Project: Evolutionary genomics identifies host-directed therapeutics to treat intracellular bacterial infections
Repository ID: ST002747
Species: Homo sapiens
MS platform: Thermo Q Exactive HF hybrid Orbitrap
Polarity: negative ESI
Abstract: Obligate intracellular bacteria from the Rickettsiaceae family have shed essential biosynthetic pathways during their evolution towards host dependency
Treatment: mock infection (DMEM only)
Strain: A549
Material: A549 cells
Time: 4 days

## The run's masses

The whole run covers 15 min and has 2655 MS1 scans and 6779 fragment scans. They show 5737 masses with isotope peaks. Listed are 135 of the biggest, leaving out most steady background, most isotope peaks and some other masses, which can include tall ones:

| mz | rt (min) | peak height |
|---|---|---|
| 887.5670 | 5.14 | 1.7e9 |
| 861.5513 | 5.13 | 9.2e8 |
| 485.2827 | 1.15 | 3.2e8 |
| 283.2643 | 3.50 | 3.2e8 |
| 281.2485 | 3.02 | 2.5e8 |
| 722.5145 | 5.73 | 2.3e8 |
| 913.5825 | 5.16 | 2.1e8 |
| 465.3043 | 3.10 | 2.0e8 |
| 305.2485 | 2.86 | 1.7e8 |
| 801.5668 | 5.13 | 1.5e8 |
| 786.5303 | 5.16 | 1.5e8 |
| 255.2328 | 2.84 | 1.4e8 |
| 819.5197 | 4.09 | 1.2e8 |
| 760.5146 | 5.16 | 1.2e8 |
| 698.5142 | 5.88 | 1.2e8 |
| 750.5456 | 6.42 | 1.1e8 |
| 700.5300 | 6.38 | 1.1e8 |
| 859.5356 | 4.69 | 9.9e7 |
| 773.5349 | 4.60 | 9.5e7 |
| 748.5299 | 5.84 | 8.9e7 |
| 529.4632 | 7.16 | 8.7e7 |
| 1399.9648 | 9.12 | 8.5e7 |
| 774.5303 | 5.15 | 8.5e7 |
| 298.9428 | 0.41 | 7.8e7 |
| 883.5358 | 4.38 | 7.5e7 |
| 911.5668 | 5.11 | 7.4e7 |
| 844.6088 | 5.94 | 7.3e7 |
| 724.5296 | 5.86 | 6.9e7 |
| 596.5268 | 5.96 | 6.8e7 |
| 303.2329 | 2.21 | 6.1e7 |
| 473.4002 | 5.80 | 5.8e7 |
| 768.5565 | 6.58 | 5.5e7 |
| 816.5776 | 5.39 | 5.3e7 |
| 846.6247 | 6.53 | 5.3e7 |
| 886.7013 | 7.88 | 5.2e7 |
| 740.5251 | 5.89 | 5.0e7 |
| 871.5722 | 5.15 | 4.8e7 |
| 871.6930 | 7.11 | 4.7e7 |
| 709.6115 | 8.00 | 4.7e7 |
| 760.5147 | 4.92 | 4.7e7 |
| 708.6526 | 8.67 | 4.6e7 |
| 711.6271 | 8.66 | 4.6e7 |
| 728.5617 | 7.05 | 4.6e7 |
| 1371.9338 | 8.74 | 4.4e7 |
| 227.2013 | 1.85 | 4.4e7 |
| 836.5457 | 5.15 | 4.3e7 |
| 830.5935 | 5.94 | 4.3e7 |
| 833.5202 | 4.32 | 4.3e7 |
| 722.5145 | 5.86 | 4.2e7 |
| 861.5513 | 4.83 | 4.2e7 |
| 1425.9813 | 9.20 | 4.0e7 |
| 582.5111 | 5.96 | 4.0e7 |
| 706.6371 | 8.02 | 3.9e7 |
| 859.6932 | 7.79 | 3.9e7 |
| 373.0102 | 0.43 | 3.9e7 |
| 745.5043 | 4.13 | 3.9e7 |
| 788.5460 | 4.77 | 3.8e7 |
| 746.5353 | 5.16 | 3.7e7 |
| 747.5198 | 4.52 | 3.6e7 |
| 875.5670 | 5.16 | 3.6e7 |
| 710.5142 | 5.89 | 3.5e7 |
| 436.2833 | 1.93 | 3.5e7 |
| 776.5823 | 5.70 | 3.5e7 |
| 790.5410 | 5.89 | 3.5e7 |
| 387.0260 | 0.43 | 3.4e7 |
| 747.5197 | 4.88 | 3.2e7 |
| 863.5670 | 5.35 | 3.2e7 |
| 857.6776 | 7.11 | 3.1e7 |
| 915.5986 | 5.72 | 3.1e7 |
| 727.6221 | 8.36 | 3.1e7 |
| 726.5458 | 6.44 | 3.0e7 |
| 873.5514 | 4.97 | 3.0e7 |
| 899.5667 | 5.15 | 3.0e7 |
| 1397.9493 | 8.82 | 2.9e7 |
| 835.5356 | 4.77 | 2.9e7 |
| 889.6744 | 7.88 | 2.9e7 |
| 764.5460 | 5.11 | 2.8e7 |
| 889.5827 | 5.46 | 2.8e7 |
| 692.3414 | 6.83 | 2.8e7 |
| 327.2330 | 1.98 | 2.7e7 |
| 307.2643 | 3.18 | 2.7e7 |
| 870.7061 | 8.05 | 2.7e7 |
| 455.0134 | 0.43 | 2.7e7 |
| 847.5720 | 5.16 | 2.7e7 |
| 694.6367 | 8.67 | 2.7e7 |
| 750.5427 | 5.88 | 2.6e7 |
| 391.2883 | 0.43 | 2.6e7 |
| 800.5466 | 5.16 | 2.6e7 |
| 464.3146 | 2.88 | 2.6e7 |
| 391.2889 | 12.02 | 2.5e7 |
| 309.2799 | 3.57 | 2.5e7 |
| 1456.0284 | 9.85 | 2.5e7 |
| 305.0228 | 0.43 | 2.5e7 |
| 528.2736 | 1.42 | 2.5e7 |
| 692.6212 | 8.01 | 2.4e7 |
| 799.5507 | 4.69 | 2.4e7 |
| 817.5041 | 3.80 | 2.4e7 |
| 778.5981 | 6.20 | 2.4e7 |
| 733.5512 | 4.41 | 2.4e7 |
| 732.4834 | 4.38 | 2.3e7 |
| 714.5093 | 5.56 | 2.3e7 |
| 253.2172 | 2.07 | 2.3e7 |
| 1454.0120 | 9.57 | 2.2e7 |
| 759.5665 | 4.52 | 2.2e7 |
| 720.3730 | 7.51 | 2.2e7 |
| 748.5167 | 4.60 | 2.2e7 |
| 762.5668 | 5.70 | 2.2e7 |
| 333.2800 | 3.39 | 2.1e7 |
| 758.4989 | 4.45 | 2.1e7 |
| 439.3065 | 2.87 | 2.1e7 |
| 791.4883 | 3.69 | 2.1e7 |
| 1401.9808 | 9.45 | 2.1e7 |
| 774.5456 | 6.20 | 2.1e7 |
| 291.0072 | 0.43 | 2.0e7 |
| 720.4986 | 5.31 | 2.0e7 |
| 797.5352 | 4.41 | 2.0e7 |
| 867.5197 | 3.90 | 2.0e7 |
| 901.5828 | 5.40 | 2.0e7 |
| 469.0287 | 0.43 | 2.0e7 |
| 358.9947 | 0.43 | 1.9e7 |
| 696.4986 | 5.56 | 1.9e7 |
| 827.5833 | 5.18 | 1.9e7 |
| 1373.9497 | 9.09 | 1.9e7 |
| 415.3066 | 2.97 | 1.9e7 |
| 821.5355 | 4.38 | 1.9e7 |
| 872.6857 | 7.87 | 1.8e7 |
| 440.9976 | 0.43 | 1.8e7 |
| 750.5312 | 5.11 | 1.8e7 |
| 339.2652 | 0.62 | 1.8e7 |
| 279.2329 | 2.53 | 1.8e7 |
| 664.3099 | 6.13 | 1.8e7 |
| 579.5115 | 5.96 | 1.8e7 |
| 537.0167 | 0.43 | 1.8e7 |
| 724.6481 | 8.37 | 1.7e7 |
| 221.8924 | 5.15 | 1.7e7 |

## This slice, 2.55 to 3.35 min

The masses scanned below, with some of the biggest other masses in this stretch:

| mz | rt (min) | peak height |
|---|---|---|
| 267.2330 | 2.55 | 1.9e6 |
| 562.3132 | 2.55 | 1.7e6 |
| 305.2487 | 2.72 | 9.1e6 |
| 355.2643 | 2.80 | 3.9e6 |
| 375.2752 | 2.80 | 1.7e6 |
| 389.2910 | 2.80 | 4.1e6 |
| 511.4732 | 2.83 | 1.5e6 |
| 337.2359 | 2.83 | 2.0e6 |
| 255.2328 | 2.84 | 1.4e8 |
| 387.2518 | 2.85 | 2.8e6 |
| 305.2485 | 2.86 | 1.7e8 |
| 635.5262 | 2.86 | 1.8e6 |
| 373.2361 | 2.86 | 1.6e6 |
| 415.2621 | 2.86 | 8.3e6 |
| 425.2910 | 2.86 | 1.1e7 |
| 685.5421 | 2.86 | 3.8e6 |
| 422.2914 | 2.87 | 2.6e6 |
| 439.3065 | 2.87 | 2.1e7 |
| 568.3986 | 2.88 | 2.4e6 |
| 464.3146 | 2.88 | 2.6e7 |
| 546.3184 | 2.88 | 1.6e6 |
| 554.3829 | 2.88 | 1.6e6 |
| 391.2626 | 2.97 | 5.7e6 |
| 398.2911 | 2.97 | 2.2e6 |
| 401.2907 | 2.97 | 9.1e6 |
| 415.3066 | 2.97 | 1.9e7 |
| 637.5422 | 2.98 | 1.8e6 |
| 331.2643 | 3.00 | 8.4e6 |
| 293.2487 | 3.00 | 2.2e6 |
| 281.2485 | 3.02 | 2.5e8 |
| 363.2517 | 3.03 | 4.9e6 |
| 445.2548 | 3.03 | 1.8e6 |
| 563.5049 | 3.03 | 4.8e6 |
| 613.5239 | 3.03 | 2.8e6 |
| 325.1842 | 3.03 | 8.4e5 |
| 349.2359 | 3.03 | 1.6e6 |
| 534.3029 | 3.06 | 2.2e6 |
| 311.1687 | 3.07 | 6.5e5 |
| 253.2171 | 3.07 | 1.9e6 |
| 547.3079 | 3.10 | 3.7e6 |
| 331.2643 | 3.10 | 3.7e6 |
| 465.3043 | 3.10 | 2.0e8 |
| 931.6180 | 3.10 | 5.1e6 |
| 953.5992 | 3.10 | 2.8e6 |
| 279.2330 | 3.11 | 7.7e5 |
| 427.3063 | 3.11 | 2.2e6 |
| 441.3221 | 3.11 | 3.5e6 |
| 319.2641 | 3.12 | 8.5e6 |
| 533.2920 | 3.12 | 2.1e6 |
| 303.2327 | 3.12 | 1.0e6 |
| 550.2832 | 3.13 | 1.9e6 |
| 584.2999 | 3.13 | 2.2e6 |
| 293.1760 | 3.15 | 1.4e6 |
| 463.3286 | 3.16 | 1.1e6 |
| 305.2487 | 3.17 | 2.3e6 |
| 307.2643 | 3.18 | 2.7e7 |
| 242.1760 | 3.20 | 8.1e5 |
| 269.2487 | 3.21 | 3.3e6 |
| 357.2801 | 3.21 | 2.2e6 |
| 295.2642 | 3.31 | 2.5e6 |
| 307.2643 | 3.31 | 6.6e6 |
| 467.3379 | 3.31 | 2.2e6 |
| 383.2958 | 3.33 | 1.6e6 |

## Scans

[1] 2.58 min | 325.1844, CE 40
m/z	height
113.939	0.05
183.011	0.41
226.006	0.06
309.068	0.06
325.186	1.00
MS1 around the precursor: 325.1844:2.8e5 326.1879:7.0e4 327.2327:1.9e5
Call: Tentatively 4-dodecan-3-ylbenzenesulfonic acid, CCCCCCCCCC(CC)c1ccc(S(=O)(=O)O)cc1 or a related isomer (C18H30O3S, [M-H]-). Likely class: Benzene and substituted derivatives. A better scan would help confirm this.
Ranked candidates for C18H30O3S [M-H]-:
4-dodecan-3-ylbenzenesulfonic acid, CCCCCCCCCC(CC)c1ccc(S(=O)(=O)O)cc1 (22%)
Dodecylbenzenesulfonic acid, CCCCCCCCCCCCc1ccc(S(=O)(=O)O)cc1 (7%)
4-dodecan-4-ylbenzenesulfonic acid, CCCCCCCCC(CCC)c1ccc(S(=O)(=O)O)cc1 (5%)
4-dodecan-6-ylbenzenesulfonic acid, CCCCCCC(CCCCC)c1ccc(S(=O)(=O)O)cc1 (5%)
4-dodecan-5-ylbenzenesulfonic acid, CCCCCCCC(CCCC)c1ccc(S(=O)(=O)O)cc1 (5%)
none of these (56%)

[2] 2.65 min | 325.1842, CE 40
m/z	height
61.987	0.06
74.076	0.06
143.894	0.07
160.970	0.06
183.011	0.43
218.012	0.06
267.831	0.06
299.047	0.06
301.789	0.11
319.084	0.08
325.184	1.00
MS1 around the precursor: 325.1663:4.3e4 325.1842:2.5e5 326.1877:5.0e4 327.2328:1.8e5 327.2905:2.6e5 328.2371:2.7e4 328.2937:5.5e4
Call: The ion is C18H29O3S-. A better scan would help confirm this.

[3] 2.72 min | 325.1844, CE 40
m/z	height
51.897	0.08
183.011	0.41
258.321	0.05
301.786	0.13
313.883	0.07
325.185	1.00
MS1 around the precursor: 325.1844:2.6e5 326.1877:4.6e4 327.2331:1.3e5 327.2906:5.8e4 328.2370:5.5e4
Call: Tentative composition C18H29O3S-.

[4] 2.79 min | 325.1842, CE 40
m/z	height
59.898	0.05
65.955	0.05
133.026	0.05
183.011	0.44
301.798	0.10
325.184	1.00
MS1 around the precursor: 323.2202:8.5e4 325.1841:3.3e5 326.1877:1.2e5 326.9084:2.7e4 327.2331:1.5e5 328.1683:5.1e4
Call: Tentatively 4-dodecan-3-ylbenzenesulfonic acid, CCCCCCCCCC(CC)c1ccc(S(=O)(=O)O)cc1 or a related isomer (C18H30O3S, [M-H]-). A better scan would help confirm this.
Ranked candidates for C18H30O3S [M-H]-:
4-dodecan-3-ylbenzenesulfonic acid, CCCCCCCCCC(CC)c1ccc(S(=O)(=O)O)cc1 (22%)
Dodecylbenzenesulfonic acid, CCCCCCCCCCCCc1ccc(S(=O)(=O)O)cc1 (7%)
4-dodecan-4-ylbenzenesulfonic acid, CCCCCCCCC(CCC)c1ccc(S(=O)(=O)O)cc1 (5%)
4-dodecan-6-ylbenzenesulfonic acid, CCCCCCC(CCCCC)c1ccc(S(=O)(=O)O)cc1 (5%)
4-dodecan-5-ylbenzenesulfonic acid, CCCCCCCC(CCCC)c1ccc(S(=O)(=O)O)cc1 (5%)
none of these (56%)

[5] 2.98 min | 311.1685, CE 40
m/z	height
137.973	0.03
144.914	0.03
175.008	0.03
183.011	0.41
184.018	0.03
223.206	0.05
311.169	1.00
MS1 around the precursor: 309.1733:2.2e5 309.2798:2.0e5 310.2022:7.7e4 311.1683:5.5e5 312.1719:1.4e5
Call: Fragments: 223.206 C15H27O-, 183.011 C8H7O3S-. Ion C17H27O3S-, likely [M-H]- of C17H28O3S; structure open. Likely class: Benzene and substituted derivatives.
Ranked candidates for C17H28O3S [M-H]-:
4-undecan-6-ylbenzenesulfonic acid, CCCCCC(CCCCC)c1ccc(S(=O)(=O)O)cc1 (7%)
4-undecan-3-ylbenzenesulfonic acid, CCCCCCCCC(CC)c1ccc(S(=O)(=O)O)cc1 (4%)
C11-LAS, CCCCCCC(CCCC)c1ccc(S(=O)(=O)O)cc1 (3%)
none of these (86%)

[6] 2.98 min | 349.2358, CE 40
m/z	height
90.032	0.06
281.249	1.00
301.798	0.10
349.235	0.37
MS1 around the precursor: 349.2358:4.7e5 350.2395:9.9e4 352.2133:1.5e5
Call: Tentative composition C19H34NaO4-. Another ion of the same compound would help confirm this.

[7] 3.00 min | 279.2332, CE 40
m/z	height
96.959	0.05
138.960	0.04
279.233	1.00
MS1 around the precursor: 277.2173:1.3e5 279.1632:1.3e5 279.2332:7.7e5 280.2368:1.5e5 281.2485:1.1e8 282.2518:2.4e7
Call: Tentative composition C18H31O2-. A better scan would help confirm this.

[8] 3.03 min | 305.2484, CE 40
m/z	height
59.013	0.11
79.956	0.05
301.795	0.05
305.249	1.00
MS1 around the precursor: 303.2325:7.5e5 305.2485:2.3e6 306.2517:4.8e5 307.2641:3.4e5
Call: Tentative composition C20H33O2-. A better scan would help confirm this.

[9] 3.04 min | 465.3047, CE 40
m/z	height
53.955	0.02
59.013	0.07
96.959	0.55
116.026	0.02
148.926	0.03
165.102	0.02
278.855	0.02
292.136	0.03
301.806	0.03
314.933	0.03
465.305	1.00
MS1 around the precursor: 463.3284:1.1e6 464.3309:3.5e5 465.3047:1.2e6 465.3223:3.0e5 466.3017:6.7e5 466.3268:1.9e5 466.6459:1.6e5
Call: The ion is C27H45O4S-. A better scan would help confirm this.

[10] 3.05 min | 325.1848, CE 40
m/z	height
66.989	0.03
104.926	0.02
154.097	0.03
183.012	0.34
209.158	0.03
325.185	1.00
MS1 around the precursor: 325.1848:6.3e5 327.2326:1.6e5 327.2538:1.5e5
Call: Ion C18H29O3S-, likely [M-H]- of C18H30O3S; structure open. Likely class: Benzene and substituted derivatives.

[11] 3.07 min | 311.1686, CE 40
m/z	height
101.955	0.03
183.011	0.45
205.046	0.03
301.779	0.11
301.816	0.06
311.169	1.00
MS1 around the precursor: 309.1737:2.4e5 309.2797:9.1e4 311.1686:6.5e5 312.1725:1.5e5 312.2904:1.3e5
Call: Ion C17H27O3S-, likely [M-H]- of C17H28O3S; structure open. A better scan would help confirm this.
Ranked candidates for C17H28O3S [M-H]-:
4-undecan-3-ylbenzenesulfonic acid, CCCCCCCCC(CC)c1ccc(S(=O)(=O)O)cc1 (12%)
4-undecan-6-ylbenzenesulfonic acid, CCCCCC(CCCCC)c1ccc(S(=O)(=O)O)cc1 (10%)
C11-LAS, CCCCCCC(CCCC)c1ccc(S(=O)(=O)O)cc1 (6%)
4-undecan-2-ylbenzenesulfonic acid, CCCCCCCCCC(C)c1ccc(S(=O)(=O)O)cc1 (6%)
none of these (66%)

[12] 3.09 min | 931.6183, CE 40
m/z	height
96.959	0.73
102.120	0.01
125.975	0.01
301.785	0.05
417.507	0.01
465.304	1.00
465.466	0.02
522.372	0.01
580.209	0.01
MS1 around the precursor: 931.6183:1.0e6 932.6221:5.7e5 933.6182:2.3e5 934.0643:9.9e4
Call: Elutes with scan 9, and together they fit one molecule, C27H46O4S, as [M-H]- there and [2M-H]- here. The ion is then C54H91O8S2-.

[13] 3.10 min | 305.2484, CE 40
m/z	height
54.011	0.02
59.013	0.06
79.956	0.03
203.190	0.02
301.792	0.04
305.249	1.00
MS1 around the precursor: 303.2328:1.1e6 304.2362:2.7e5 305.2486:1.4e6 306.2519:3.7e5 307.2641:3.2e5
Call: Tentative composition C20H33O2-. A better scan would help confirm this.

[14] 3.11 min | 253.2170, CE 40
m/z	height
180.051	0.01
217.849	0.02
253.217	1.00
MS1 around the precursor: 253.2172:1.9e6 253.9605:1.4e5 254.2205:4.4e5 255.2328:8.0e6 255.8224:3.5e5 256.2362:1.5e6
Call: Tentative composition C16H29O2-. A better scan would help confirm this.

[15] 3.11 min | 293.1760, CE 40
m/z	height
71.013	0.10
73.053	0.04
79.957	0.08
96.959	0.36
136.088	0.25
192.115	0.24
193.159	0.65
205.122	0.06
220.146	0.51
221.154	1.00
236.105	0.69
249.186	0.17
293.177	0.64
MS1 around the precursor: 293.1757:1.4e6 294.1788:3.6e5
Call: Peaks explained: 249.186 C16H25O2-, 221.154 C14H21O2-, 193.159 C13H21O-. Precursor ion composition C17H25O4-; no structure assigned.

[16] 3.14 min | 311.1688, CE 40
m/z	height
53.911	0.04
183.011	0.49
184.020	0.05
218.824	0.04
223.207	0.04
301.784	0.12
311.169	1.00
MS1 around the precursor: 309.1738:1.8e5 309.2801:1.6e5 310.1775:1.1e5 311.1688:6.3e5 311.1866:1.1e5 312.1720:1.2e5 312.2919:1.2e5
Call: Fragments: 223.207 C15H27O-, 183.011 C8H7O3S-. Ion C17H27O3S-, likely [M-H]- of C17H28O3S; structure open. Likely class: Benzene and substituted derivatives.
Ranked candidates for C17H28O3S [M-H]-:
4-undecan-3-ylbenzenesulfonic acid, CCCCCCCCC(CC)c1ccc(S(=O)(=O)O)cc1 (13%)
4-undecan-6-ylbenzenesulfonic acid, CCCCCC(CCCCC)c1ccc(S(=O)(=O)O)cc1 (11%)
C11-LAS, CCCCCCC(CCCC)c1ccc(S(=O)(=O)O)cc1 (7%)
4-undecan-2-ylbenzenesulfonic acid, CCCCCCCCCC(C)c1ccc(S(=O)(=O)O)cc1 (7%)
none of these (62%)

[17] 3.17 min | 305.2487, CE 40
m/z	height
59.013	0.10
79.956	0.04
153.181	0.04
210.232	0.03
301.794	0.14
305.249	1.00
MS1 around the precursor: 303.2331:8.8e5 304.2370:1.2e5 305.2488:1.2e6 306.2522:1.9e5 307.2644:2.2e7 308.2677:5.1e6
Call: Tentative composition C20H33O2-.

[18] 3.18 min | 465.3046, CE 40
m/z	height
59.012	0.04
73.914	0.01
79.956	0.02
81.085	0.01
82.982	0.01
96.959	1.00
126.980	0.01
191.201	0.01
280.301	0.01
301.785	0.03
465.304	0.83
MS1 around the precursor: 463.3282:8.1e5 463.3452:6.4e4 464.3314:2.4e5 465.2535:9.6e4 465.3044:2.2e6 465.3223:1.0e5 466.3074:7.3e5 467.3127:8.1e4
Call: Tentative composition C27H45O4S-.

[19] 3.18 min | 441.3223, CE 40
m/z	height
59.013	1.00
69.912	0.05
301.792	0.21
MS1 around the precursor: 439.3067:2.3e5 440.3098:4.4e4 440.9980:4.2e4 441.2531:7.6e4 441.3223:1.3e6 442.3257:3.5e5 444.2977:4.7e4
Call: Tentative composition C25H45O6-. A better scan would help confirm this.

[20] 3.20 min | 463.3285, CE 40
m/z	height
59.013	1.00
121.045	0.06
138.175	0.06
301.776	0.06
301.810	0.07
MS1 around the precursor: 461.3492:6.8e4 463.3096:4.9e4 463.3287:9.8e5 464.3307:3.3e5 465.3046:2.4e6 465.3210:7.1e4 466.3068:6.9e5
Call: Tentative composition C24H47O8-. A better scan would help confirm this.

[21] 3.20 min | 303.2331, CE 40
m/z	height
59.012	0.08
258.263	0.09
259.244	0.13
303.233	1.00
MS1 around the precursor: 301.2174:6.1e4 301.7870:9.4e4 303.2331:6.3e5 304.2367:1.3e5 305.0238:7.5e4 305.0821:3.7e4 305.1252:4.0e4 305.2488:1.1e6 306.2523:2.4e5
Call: The ion is C20H31O2-.

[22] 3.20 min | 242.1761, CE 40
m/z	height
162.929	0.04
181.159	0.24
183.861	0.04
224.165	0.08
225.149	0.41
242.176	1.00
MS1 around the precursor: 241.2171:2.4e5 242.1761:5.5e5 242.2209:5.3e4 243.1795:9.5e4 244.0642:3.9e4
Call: Assigned product ions: 225.149 C13H21O3-, 224.165 C13H22NO2-, 181.159 C12H21O-. Ion C13H24NO3-, likely [M-H]- of C13H25NO3; structure open.
Ranked candidates for C13H25NO3 [M-H]-:
13-amino-13-oxotridecanoic acid, NC(=O)CCCCCCCCCCCC(=O)O (in silico) (17%)
none of these (83%)

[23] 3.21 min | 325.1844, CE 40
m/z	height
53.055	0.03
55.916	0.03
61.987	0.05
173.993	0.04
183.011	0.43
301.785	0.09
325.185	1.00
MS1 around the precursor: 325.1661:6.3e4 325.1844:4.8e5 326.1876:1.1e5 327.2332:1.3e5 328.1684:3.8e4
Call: The ion is C18H29O3S-. Likely class: Benzene and substituted derivatives. A better scan would help confirm this.

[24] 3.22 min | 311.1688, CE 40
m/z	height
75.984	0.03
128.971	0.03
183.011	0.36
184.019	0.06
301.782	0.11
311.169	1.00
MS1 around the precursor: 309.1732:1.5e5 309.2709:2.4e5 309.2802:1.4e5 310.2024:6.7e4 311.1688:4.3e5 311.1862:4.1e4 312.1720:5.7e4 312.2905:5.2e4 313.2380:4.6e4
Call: The ion is C17H27O3S-. A better scan would help confirm this.

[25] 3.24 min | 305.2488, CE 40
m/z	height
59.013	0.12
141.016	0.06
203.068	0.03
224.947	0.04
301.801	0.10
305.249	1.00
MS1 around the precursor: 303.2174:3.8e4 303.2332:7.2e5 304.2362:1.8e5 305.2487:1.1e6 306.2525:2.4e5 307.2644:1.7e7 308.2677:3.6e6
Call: Tentative composition C20H33O2-.

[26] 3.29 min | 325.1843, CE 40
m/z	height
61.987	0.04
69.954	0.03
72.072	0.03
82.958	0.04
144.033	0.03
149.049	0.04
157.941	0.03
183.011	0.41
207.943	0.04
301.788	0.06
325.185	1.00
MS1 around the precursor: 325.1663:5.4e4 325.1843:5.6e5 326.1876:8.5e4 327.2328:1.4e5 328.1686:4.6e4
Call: Ion C18H29O3S-, likely [M-H]- of C18H30O3S; structure open. A better scan would help confirm this.
Ranked candidates for C18H30O3S [M-H]-:
Dodecylbenzenesulfonic acid, CCCCCCCCCCCCc1ccc(S(=O)(=O)O)cc1 (21%)
4-dodecan-3-ylbenzenesulfonic acid, CCCCCCCCCC(CC)c1ccc(S(=O)(=O)O)cc1 (13%)
2-dodecylbenzenesulfonic acid, CCCCCCCCCCCCc1ccccc1S(=O)(=O)O (7%)
none of these (59%)

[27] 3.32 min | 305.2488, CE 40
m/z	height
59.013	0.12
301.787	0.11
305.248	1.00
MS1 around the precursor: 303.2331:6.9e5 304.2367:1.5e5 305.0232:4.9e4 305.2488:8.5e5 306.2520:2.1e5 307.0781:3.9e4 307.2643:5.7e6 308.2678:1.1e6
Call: Tentative composition C20H33O2-. A better scan would help confirm this.

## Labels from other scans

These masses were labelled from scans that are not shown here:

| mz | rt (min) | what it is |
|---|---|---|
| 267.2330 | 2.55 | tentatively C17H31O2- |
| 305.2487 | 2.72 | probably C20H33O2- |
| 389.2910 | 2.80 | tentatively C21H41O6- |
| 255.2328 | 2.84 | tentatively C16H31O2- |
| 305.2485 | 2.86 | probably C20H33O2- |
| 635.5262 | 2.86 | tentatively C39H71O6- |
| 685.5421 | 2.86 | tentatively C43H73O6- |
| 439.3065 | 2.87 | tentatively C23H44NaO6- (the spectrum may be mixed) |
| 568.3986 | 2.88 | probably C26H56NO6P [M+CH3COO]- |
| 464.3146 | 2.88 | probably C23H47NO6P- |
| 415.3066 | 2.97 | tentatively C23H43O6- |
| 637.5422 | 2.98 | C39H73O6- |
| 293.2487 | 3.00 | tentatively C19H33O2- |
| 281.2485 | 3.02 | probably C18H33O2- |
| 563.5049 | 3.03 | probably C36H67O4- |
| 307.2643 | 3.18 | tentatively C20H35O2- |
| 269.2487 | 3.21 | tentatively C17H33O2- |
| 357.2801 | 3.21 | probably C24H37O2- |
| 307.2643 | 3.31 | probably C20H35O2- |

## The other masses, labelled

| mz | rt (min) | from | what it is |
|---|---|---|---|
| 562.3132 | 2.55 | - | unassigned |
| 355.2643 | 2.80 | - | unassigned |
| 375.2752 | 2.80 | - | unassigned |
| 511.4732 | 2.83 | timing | probably [2M-H]- of the molecule that gives 255.2328 (tentatively C16H32O2) |
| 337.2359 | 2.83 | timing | probably [M-H+CH3COONa]- of the molecule that gives 255.2328 (tentatively C16H32O2) |
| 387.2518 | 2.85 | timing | probably [M-H+CH3COONa]- of the molecule that gives 305.2485 (C20H34O2) |
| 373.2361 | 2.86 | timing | probably [M-H+HCOONa]- of the molecule that gives 305.2485 (C20H34O2) |
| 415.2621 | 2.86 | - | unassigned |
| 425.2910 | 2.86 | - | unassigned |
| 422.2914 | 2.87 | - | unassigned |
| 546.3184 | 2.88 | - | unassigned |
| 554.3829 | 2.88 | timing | probably [M+HCOO]- of the molecule that gives 568.3986 (C26H56NO6P) |
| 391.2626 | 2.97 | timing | probably [M+Cl]- of the molecule that gives 415.3066 (tentatively C21H40O4) |
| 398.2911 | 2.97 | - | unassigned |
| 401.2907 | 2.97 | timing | probably [M+HCOO]- of the molecule that gives 415.3066 (tentatively C21H40O4) |
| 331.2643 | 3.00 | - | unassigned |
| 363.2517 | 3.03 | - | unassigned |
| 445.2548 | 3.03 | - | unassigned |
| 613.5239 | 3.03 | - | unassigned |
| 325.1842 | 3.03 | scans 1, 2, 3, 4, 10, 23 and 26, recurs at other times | tentatively 4-dodecan-3-ylbenzenesulfonic acid or an isomer, C18H30O3S [M-H]-, usually a lab contaminant (perhaps background, or a peak's tail) |
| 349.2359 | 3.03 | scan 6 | tentatively C19H34NaO4- |
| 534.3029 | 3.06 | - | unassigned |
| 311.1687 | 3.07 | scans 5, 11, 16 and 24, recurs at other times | probably C17H28O3S [M-H]- (perhaps background, or a peak's tail) |
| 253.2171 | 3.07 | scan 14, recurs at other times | tentatively C16H29O2- (perhaps background, or a peak's tail) |
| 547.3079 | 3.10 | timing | probably [M-H+CH3COONa]- of the molecule that gives 465.3043 (C27H46O4S) |
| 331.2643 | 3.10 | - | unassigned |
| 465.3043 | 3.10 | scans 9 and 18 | probably C27H45O4S-, which with 533.2920, 547.3079, 931.6180 and 953.5992 fits [M-H]- of C27H46O4S |
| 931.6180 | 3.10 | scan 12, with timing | probably [2M-H]- of the molecule that gives 465.3043 (C27H46O4S) |
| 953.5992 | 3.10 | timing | probably [2M+Na-2H]- of the molecule that gives 465.3043 (C27H46O4S) |
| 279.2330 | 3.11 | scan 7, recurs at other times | tentatively C18H31O2- (perhaps background, or a peak's tail) |
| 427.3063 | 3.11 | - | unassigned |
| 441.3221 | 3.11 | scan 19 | tentatively C25H45O6- |
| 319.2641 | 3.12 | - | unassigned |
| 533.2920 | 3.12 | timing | probably [M-H+HCOONa]- of the molecule that gives 465.3043 (C27H46O4S) |
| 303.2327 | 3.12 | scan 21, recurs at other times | probably C20H31O2- (perhaps background, or a peak's tail) |
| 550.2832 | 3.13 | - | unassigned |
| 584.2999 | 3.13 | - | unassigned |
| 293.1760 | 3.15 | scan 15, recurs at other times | C17H25O4- (perhaps background, or a peak's tail) |
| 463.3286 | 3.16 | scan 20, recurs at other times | tentatively C24H47O8- (perhaps background, or a peak's tail) |
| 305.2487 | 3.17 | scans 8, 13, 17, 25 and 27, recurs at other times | tentatively C20H33O2- (perhaps background, or a peak's tail) |
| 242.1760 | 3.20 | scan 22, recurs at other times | probably C13H25NO3 [M-H]- (perhaps background, or a peak's tail) |
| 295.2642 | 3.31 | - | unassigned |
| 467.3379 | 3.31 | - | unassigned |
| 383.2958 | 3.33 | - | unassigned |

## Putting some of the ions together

- At 2.84 min, 3 masses probably come from one molecule, C16H32O2: 255.2328 [M-H]-, 337.2359 [M-H+CH3COONa]- and 511.4732 [2M-H]-.
- At 2.86 min, 3 masses probably come from one molecule, C20H34O2: 305.2485 [M-H]-, 373.2361 [M-H+HCOONa]- and 387.2518 [M-H+CH3COONa]-.
- At 2.88 min, 2 masses probably come from one molecule, C26H56NO6P: 568.3986 [M+CH3COO]- and 554.3829 [M+HCOO]-.
- At 2.97 min, 3 masses probably come from one molecule, C21H40O4: 415.3066 [M+CH3COO]-, 401.2907 [M+HCOO]- and 391.2626 [M+Cl]-.
- At 3.10 min, 5 masses probably come from one molecule, C27H46O4S: 465.3043 [M-H]-, 533.2920 [M-H+HCOONa]-, 547.3079 [M-H+CH3COONa]-, 931.6180 [2M-H]- and 953.5992 [2M+Na-2H]-.